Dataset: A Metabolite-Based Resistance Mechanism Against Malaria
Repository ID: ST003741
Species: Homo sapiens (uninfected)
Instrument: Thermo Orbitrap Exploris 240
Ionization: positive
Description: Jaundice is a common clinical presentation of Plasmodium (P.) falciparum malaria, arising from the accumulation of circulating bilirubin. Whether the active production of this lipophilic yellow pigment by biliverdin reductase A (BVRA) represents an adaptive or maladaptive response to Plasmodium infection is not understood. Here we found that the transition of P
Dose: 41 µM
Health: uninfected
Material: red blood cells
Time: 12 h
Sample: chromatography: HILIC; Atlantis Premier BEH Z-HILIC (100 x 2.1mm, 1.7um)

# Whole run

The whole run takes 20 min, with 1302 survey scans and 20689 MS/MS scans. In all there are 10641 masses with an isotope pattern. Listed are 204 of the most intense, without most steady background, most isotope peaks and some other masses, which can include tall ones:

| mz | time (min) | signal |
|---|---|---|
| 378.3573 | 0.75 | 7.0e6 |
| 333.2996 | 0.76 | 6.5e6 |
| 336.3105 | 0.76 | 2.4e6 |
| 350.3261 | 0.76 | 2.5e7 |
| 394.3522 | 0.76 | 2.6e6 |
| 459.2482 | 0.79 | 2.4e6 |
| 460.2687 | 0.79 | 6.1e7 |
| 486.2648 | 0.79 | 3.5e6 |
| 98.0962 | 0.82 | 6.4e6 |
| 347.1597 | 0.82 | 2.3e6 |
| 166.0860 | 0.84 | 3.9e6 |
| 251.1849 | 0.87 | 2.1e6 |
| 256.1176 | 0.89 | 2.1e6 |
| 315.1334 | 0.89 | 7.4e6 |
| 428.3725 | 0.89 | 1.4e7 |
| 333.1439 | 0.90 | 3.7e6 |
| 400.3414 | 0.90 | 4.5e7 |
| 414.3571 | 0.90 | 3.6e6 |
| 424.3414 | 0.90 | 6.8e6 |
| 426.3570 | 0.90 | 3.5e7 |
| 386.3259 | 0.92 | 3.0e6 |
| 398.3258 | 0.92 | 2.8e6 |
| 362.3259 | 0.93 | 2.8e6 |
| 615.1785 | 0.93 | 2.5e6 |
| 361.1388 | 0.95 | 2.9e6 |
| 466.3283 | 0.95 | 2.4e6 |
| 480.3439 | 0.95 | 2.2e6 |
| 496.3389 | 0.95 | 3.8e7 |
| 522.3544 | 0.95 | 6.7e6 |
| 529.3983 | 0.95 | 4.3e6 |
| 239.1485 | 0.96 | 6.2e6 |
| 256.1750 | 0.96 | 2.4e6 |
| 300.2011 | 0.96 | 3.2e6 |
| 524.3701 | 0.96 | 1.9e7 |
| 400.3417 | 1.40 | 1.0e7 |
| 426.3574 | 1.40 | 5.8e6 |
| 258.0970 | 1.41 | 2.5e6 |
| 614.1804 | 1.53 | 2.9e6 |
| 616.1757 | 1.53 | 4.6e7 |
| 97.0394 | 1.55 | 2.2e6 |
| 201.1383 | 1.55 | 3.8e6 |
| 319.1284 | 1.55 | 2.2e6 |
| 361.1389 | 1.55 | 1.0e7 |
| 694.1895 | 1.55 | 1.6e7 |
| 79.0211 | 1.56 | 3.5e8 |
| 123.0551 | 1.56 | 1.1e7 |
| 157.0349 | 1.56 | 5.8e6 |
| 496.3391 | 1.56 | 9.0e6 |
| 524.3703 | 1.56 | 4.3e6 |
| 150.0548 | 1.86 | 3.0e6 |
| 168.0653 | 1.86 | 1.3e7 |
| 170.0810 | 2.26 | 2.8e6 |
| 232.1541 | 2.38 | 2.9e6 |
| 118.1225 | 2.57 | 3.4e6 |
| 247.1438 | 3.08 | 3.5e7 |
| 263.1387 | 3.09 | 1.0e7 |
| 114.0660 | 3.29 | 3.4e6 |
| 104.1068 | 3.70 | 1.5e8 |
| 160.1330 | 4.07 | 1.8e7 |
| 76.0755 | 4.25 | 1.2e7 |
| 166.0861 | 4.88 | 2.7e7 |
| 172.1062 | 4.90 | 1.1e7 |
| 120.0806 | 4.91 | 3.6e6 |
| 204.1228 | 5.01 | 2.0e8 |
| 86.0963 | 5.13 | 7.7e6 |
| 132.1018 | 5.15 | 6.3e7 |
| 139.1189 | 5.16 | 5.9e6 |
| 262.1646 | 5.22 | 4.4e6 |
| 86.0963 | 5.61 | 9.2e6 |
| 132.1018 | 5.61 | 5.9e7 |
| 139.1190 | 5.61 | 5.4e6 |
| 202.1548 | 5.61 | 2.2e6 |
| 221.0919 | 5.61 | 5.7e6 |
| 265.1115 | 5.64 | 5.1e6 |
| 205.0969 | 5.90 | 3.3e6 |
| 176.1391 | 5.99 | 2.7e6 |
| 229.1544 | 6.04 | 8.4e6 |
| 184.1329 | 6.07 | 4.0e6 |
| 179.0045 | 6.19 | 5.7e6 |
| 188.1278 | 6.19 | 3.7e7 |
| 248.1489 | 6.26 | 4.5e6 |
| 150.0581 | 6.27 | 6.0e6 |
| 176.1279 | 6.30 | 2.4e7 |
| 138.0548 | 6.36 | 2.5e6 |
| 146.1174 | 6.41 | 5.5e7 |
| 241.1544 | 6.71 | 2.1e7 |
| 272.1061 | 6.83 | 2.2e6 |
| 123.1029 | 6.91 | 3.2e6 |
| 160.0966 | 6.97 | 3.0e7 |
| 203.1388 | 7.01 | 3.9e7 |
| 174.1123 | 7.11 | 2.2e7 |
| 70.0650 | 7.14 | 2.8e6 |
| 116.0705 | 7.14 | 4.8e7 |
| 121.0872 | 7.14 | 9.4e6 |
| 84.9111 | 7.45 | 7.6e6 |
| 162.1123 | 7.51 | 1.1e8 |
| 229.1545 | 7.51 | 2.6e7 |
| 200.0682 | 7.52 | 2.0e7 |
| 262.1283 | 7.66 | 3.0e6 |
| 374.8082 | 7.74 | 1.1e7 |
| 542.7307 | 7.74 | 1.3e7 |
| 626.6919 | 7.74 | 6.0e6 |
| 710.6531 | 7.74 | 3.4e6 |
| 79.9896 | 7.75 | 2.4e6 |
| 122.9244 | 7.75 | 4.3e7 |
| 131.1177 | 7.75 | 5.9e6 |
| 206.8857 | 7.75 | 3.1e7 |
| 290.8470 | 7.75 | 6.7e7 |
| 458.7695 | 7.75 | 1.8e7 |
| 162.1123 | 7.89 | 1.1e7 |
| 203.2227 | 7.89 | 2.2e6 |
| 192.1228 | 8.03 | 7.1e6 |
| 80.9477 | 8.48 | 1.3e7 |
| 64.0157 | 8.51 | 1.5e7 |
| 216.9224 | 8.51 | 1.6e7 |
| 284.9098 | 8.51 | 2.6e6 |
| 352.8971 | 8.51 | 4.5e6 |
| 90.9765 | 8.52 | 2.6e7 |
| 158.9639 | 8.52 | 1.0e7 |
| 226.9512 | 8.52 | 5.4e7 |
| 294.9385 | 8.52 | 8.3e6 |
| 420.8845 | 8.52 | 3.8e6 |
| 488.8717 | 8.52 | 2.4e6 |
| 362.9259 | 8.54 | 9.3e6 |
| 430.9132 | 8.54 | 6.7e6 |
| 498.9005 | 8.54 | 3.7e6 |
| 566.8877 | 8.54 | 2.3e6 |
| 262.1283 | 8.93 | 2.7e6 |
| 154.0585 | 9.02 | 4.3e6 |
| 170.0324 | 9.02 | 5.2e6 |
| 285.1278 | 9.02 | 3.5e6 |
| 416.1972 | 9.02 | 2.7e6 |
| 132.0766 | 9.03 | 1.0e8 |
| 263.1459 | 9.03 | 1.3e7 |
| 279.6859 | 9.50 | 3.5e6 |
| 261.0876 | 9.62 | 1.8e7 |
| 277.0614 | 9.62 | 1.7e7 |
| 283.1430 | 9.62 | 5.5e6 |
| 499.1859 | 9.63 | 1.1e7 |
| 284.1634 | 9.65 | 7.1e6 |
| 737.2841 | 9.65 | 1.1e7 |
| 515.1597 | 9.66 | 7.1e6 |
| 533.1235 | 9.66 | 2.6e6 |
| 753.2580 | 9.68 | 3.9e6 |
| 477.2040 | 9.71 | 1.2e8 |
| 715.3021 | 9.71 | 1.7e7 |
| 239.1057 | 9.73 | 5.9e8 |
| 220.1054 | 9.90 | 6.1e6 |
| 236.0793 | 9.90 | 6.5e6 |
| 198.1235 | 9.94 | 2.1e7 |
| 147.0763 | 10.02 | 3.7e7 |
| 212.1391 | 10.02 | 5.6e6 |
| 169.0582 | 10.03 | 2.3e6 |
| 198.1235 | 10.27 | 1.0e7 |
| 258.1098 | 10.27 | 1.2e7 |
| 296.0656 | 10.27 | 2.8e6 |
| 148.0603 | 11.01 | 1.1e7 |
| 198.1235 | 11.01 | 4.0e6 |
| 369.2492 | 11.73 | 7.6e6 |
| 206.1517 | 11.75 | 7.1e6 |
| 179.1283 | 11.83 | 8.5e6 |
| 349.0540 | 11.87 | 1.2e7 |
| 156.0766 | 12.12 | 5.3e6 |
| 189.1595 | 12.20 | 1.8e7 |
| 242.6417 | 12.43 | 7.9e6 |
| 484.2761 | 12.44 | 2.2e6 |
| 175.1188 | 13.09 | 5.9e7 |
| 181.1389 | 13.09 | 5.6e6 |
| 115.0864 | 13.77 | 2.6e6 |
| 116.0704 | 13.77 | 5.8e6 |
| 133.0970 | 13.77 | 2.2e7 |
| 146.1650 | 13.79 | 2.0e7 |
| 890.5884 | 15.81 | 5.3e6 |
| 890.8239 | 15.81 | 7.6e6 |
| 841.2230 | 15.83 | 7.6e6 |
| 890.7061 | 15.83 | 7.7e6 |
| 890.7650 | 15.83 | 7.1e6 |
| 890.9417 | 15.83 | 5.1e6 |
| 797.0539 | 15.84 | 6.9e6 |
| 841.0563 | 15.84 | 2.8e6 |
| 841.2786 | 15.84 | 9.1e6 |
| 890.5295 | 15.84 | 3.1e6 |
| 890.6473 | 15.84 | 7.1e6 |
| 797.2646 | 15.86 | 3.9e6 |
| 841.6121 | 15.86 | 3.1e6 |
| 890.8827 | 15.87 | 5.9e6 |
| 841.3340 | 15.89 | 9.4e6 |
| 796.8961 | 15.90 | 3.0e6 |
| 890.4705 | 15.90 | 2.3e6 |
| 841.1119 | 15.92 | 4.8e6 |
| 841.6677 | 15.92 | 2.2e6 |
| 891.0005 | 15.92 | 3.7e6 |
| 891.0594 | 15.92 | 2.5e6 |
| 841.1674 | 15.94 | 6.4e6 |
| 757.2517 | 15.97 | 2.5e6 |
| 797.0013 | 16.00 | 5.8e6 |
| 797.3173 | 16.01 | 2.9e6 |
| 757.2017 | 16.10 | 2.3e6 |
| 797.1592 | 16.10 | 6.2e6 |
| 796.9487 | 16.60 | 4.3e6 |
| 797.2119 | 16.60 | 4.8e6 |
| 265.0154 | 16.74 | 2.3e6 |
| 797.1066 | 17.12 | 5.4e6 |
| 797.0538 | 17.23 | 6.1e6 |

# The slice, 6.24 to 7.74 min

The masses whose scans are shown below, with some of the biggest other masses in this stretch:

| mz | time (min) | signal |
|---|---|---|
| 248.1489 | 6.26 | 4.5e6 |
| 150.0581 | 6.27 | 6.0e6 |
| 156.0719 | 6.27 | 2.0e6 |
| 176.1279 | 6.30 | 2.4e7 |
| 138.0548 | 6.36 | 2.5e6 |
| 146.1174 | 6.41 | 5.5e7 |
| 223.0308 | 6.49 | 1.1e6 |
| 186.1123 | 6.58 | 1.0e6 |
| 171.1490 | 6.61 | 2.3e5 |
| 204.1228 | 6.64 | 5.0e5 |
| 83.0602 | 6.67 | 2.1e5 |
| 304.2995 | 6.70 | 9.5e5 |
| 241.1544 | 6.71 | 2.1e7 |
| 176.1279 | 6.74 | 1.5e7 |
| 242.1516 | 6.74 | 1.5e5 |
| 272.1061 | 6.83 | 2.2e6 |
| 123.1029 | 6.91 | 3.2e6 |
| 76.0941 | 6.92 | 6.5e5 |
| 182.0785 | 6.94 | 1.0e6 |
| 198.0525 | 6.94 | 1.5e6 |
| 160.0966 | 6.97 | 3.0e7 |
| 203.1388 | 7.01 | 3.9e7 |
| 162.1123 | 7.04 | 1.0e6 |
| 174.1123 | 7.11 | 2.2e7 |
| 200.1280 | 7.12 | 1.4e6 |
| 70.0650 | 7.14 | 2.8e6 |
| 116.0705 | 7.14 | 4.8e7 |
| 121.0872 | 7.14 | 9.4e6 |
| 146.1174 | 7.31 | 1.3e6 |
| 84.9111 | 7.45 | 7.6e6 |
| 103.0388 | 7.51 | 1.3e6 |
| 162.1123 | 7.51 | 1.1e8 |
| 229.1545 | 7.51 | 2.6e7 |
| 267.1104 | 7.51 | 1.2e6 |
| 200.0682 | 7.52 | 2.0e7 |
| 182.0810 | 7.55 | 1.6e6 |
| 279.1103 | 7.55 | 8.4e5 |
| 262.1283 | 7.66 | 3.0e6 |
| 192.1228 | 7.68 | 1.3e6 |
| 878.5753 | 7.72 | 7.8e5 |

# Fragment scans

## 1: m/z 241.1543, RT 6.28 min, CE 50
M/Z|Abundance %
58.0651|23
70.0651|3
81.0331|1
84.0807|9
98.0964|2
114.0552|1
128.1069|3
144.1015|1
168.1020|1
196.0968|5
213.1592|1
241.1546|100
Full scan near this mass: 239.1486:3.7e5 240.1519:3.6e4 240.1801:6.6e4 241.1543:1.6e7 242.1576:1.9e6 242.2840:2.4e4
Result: Ion formula C12H21N2O3+; adduct and structure open. Estimated probability 1.00. Likely class: Carboxylic acids and derivatives.
Peak assignments: m/z 241.1546 precursor | m/z 196.0968 C10H14NO3+ | m/z 144.1015 C7H14NO2+ | m/z 128.1069 C7H14NO+ | m/z 98.0964 C6H12N+ | m/z 84.0807 C5H10N+ | m/z 70.0651 C4H8N+ | m/z 58.0651 C3H8N+

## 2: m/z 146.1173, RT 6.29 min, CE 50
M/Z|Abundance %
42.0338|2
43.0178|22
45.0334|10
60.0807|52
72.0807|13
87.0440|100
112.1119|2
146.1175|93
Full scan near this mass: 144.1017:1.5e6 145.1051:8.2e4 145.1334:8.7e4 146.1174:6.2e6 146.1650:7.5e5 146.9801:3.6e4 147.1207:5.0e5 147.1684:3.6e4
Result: Ion formula C7H16NO2+; adduct and structure open. Estimated probability 1.00.
Peak assignments: m/z 146.1175 precursor | m/z 87.0440 C4H7O2+ | m/z 72.0807 C4H10N+ | m/z 60.0807 C3H10N+ | m/z 45.0334 C2H5O+ | m/z 43.0178 C2H3O+

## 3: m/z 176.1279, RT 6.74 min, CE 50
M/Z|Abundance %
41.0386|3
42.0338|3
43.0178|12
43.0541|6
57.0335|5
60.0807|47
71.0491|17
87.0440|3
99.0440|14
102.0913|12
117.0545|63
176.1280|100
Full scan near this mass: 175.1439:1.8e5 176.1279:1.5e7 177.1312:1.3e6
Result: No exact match. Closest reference: Carnitine, C[N+](C)(C)CC(O)CC(=O)[O-] ([M+H]+ 162.1125), shifted by +14.0157 (+CH2). Likely C8H17NO3, observed as [M+H]+. Suggests one more CH2 (methylated form or homolog).
Peak assignments: m/z 176.1280 precursor | m/z 117.0545 C5H9O3+ | m/z 102.0913 C5H12NO+ | m/z 99.0440 C5H7O2+ | m/z 71.0491 C4H7O+ | m/z 60.0807 C3H10N+ | m/z 57.0335 C3H5O+ | m/z 43.0541 C3H7+ | m/z 43.0178 C2H3O+ | m/z 41.0386 C3H5+

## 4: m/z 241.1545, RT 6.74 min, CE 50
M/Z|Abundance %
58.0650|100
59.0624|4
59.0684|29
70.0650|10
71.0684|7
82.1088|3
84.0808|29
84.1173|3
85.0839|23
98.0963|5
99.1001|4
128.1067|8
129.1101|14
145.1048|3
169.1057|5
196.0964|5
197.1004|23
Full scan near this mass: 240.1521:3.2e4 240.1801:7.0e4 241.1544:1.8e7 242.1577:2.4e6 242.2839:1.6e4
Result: Ion formula C12H21N2O3+; adduct and structure open. Estimated probability 0.99.
Chance of each structure for C12H17NO3 [M+NH4]+: Ethamivan, CCN(CC)C(=O)c1ccc(O)c(OC)c1 0.15 | not listed 0.85
Peak assignments: m/z 196.0964 C10H14NO3+ | m/z 128.1067 C7H14NO+ | m/z 98.0963 C6H12N+ | m/z 84.0808 C5H10N+ | m/z 70.0650 C4H8N+ | m/z 58.0650 C3H8N+

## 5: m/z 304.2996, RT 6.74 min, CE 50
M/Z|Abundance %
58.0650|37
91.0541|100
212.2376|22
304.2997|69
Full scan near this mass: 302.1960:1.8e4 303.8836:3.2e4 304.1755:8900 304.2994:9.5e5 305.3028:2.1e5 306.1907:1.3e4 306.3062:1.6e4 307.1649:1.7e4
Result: Benzododecinium, CCCCCCCCCCCC[N+](C)(C)Cc1ccccc1 or a close isomer (C21H38N, [M]+). Estimated probability 0.97. Likely class: Benzene and substituted derivatives.
Peak assignments: m/z 304.2997 precursor | m/z 212.2376 C14H30N+ | m/z 91.0541 C7H7+ | m/z 58.0650 C3H8N+

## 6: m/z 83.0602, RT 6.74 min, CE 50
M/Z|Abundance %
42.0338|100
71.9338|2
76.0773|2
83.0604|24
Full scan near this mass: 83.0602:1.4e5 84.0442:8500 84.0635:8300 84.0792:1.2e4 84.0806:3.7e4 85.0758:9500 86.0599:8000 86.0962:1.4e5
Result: Ion formula C4H7N2+; adduct and structure open. Estimated probability 1.00.
Peak assignments: m/z 83.0604 precursor | m/z 42.0338 C2H4N+

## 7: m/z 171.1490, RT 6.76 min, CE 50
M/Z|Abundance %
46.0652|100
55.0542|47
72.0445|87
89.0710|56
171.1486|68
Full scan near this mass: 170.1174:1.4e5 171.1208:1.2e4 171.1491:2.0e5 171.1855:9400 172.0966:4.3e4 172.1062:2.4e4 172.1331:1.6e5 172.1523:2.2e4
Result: Likely formula C9H18N2O ([M+H]+, ion C9H19N2O+). Estimated probability 0.99. Likely class: Organic carbonic acids and derivatives.
Chance of each structure for C9H18N2O [M+H]+: 3-Cyclohexyl-1,1-dimethylurea, CN(C)C(=O)NC1CCCCC1 0.31 | not listed 0.69
Peak assignments: m/z 171.1486 precursor | m/z 89.0710 C3H9N2O+ | m/z 72.0445 C3H6NO+ | m/z 55.0542 C4H7+ | m/z 46.0652 C2H8N+

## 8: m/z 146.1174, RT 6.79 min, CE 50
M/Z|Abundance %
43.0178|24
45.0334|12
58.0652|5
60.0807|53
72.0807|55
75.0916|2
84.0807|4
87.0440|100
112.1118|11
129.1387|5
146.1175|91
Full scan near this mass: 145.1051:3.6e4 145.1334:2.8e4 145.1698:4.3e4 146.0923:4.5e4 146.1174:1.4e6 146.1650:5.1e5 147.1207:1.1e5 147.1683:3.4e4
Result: Ion formula C7H16NO2+; adduct and structure open. Estimated probability 1.00.
Peak assignments: m/z 146.1175 precursor | m/z 87.0440 C4H7O2+ | m/z 84.0807 C5H10N+ | m/z 72.0807 C4H10N+ | m/z 60.0807 C3H10N+ | m/z 58.0652 C3H8N+ | m/z 45.0334 C2H5O+ | m/z 43.0178 C2H3O+

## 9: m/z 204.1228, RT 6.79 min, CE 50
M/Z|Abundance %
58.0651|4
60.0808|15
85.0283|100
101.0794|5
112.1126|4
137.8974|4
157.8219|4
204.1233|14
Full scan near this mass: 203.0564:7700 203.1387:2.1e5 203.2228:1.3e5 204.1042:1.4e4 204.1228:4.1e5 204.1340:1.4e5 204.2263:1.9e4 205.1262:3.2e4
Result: Ion formula C9H18NO4+; adduct and structure open. Estimated probability 1.00.
Peak assignments: m/z 204.1233 precursor | m/z 112.1126 C7H14N+ | m/z 85.0283 C4H5O2+ | m/z 60.0808 C3H10N+ | m/z 58.0651 C3H8N+

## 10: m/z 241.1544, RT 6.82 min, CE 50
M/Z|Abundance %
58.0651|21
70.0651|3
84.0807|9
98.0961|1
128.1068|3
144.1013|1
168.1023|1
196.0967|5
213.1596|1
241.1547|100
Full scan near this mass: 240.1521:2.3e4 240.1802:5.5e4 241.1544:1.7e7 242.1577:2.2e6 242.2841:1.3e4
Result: Ion formula C12H21N2O3+; adduct and structure open. Estimated probability 1.00. Likely class: Carboxylic acids and derivatives.
Peak assignments: m/z 241.1547 precursor | m/z 196.0967 C10H14NO3+ | m/z 168.1023 C9H14NO2+ | m/z 144.1013 C7H14NO2+ | m/z 128.1068 C7H14NO+ | m/z 98.0961 C6H12N+ | m/z 84.0807 C5H10N+ | m/z 70.0651 C4H8N+ | m/z 58.0651 C3H8N+

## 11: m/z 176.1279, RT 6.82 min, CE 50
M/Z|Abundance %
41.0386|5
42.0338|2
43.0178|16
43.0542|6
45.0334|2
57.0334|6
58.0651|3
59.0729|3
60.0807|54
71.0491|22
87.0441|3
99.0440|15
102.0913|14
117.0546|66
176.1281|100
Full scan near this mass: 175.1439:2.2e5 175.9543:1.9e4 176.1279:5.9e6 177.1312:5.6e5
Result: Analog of Carnitine (C[N+](C)(C)CC(O)CC(=O)[O-]); mass difference +14.0157, +CH2. So [M+H]+ of C8H17NO3. Reads as one more CH2 (methylated form or homolog).
Peak assignments: m/z 176.1281 precursor | m/z 117.0546 C5H9O3+ | m/z 102.0913 C5H12NO+ | m/z 99.0440 C5H7O2+ | m/z 71.0491 C4H7O+ | m/z 60.0807 C3H10N+ | m/z 58.0651 C3H8N+ | m/z 57.0334 C3H5O+ | m/z 43.0542 C3H7+ | m/z 43.0178 C2H3O+ | m/z 41.0386 C3H5+

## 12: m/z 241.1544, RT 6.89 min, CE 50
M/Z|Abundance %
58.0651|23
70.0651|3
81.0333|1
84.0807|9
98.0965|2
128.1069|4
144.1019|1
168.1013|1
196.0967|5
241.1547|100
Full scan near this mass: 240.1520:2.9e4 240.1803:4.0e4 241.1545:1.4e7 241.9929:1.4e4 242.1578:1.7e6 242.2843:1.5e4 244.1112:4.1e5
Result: Ion formula C12H21N2O3+; adduct and structure open. Estimated probability 1.00. Likely class: Carboxylic acids and derivatives.
Peak assignments: m/z 241.1547 precursor | m/z 196.0967 C10H14NO3+ | m/z 168.1013 C9H14NO2+ | m/z 144.1019 C7H14NO2+ | m/z 128.1069 C7H14NO+ | m/z 98.0965 C6H12N+ | m/z 84.0807 C5H10N+ | m/z 70.0651 C4H8N+ | m/z 58.0651 C3H8N+

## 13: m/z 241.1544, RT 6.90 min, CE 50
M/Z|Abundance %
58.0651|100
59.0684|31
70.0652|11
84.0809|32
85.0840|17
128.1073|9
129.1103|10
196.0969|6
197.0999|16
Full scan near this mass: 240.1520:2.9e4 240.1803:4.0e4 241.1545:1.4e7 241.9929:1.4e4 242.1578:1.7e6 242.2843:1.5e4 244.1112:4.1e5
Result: Ion formula C12H21N2O3+; adduct and structure open. Estimated probability 0.99.
Chance of each structure for C12H17NO3 [M+NH4]+: Ethamivan, CCN(CC)C(=O)c1ccc(O)c(OC)c1 0.15 | not listed 0.85
Peak assignments: m/z 196.0969 C10H14NO3+ | m/z 128.1073 C7H14NO+ | m/z 84.0809 C5H10N+ | m/z 70.0652 C4H8N+ | m/z 58.0651 C3H8N+

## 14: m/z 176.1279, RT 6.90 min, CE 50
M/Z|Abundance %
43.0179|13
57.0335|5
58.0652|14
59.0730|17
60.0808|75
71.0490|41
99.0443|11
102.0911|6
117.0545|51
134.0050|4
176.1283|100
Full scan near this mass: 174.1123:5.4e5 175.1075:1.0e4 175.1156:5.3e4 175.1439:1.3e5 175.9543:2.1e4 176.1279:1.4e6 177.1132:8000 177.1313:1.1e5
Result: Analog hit: Carnitine | C[N+](C)(C)CC(O)CC(=O)[O-] | [M+H]+ | delta +14.0157 | +CH2. Formula C8H17NO3, [M+H]+. Suggests one more CH2 (methylated form or homolog). Treat the relationship as a lead only.
Peak assignments: m/z 176.1283 precursor | m/z 117.0545 C5H9O3+ | m/z 102.0911 C5H12NO+ | m/z 99.0443 C5H7O2+ | m/z 71.0490 C4H7O+ | m/z 60.0808 C3H10N+ | m/z 58.0652 C3H8N+ | m/z 57.0335 C3H5O+ | m/z 43.0179 C2H3O+

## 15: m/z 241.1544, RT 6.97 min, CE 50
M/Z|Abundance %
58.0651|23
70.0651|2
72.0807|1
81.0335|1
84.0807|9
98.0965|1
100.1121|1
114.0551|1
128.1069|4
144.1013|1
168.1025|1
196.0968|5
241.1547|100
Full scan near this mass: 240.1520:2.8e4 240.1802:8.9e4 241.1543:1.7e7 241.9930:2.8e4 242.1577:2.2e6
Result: Ion formula C12H21N2O3+; adduct and structure open. Estimated probability 1.00. Likely class: Carboxylic acids and derivatives.
Peak assignments: m/z 241.1547 precursor | m/z 196.0968 C10H14NO3+ | m/z 168.1025 C9H14NO2+ | m/z 144.1013 C7H14NO2+ | m/z 128.1069 C7H14NO+ | m/z 98.0965 C6H12N+ | m/z 84.0807 C5H10N+ | m/z 70.0651 C4H8N+ | m/z 58.0651 C3H8N+

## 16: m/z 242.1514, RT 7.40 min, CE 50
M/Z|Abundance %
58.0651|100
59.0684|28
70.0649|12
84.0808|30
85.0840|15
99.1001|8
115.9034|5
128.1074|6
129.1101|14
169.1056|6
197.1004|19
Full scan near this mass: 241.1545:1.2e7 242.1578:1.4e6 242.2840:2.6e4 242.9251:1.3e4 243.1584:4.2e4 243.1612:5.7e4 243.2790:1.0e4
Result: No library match. No confident formula. Small ions: 128.1074 C7H14NO+, 84.0808 C5H10N+, 70.0649 C4H8N+, 58.0651 C3H8N+. The spectrum may be mixed.

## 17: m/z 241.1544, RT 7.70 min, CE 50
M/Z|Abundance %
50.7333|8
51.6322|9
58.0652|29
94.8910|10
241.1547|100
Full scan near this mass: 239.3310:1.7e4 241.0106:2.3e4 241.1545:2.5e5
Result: Ion formula C12H21N2O3+; adduct and structure open. This scan alone may not settle the call. Estimated probability 0.91.
Peak assignments: m/z 241.1547 precursor | m/z 58.0652 C3H8N+

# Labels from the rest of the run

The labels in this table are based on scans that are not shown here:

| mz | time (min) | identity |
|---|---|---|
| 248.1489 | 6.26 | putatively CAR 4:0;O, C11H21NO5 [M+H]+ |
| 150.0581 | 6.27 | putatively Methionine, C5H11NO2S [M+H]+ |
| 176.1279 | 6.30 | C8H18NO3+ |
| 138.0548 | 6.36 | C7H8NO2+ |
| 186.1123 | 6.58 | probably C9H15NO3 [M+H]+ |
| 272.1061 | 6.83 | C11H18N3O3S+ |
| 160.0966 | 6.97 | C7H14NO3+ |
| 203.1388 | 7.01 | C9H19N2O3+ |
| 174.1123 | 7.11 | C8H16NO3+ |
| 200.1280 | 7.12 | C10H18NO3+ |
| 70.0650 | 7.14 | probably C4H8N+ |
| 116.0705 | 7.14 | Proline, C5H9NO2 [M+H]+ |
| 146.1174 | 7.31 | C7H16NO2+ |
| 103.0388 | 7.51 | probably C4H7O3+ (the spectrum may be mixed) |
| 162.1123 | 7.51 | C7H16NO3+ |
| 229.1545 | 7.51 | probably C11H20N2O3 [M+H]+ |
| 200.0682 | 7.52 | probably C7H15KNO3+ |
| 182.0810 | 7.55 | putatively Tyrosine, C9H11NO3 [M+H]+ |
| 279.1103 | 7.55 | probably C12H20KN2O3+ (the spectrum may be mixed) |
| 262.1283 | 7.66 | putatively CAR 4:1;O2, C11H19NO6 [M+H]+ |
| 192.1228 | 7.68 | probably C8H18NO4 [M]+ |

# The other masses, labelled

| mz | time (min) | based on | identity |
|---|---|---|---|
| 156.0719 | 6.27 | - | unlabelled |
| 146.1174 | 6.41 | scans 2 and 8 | C7H16NO2+ |
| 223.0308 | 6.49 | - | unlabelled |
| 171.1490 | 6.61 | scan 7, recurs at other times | probably C9H18N2O [M+H]+ (perhaps background, or a peak's tail) |
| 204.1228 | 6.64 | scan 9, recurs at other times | C9H18NO4+ (perhaps background, or a peak's tail) |
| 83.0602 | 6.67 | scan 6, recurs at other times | C4H7N2+ (perhaps background, or a peak's tail) |
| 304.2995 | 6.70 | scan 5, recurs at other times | Benzododecinium or an isomer, C21H38N [M]+, usually a lab contaminant (perhaps background, or a peak's tail) |
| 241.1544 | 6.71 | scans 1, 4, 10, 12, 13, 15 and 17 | C12H21N2O3+ |
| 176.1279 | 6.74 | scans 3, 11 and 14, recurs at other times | probably C8H17NO3 [M+H]+ (perhaps background, or a peak's tail) |
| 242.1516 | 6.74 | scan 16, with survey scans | probably an isotope peak of 241.1544 |
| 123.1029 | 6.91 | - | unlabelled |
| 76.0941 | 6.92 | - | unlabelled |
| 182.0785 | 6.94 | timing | probably [M+Na]+ of the molecule that gives 160.0966 (C7H13NO3) |
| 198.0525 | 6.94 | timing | probably [M+K]+ of the molecule that gives 160.0966 (C7H13NO3) |
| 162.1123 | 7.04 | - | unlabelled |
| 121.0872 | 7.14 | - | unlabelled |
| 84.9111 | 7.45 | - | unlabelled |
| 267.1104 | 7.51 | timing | probably [M+K]+ of the molecule that gives 229.1545 (C11H20N2O3) |
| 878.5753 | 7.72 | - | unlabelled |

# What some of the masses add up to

- At 6.97 min, 3 masses probably come from one molecule, C7H13NO3: 160.0966 [M+H]+, 182.0785 [M+Na]+ and 198.0525 [M+K]+.
- At 7.51 min, 2 masses probably come from one molecule, C11H20N2O3: 229.1545 [M+H]+ and 267.1104 [M+K]+.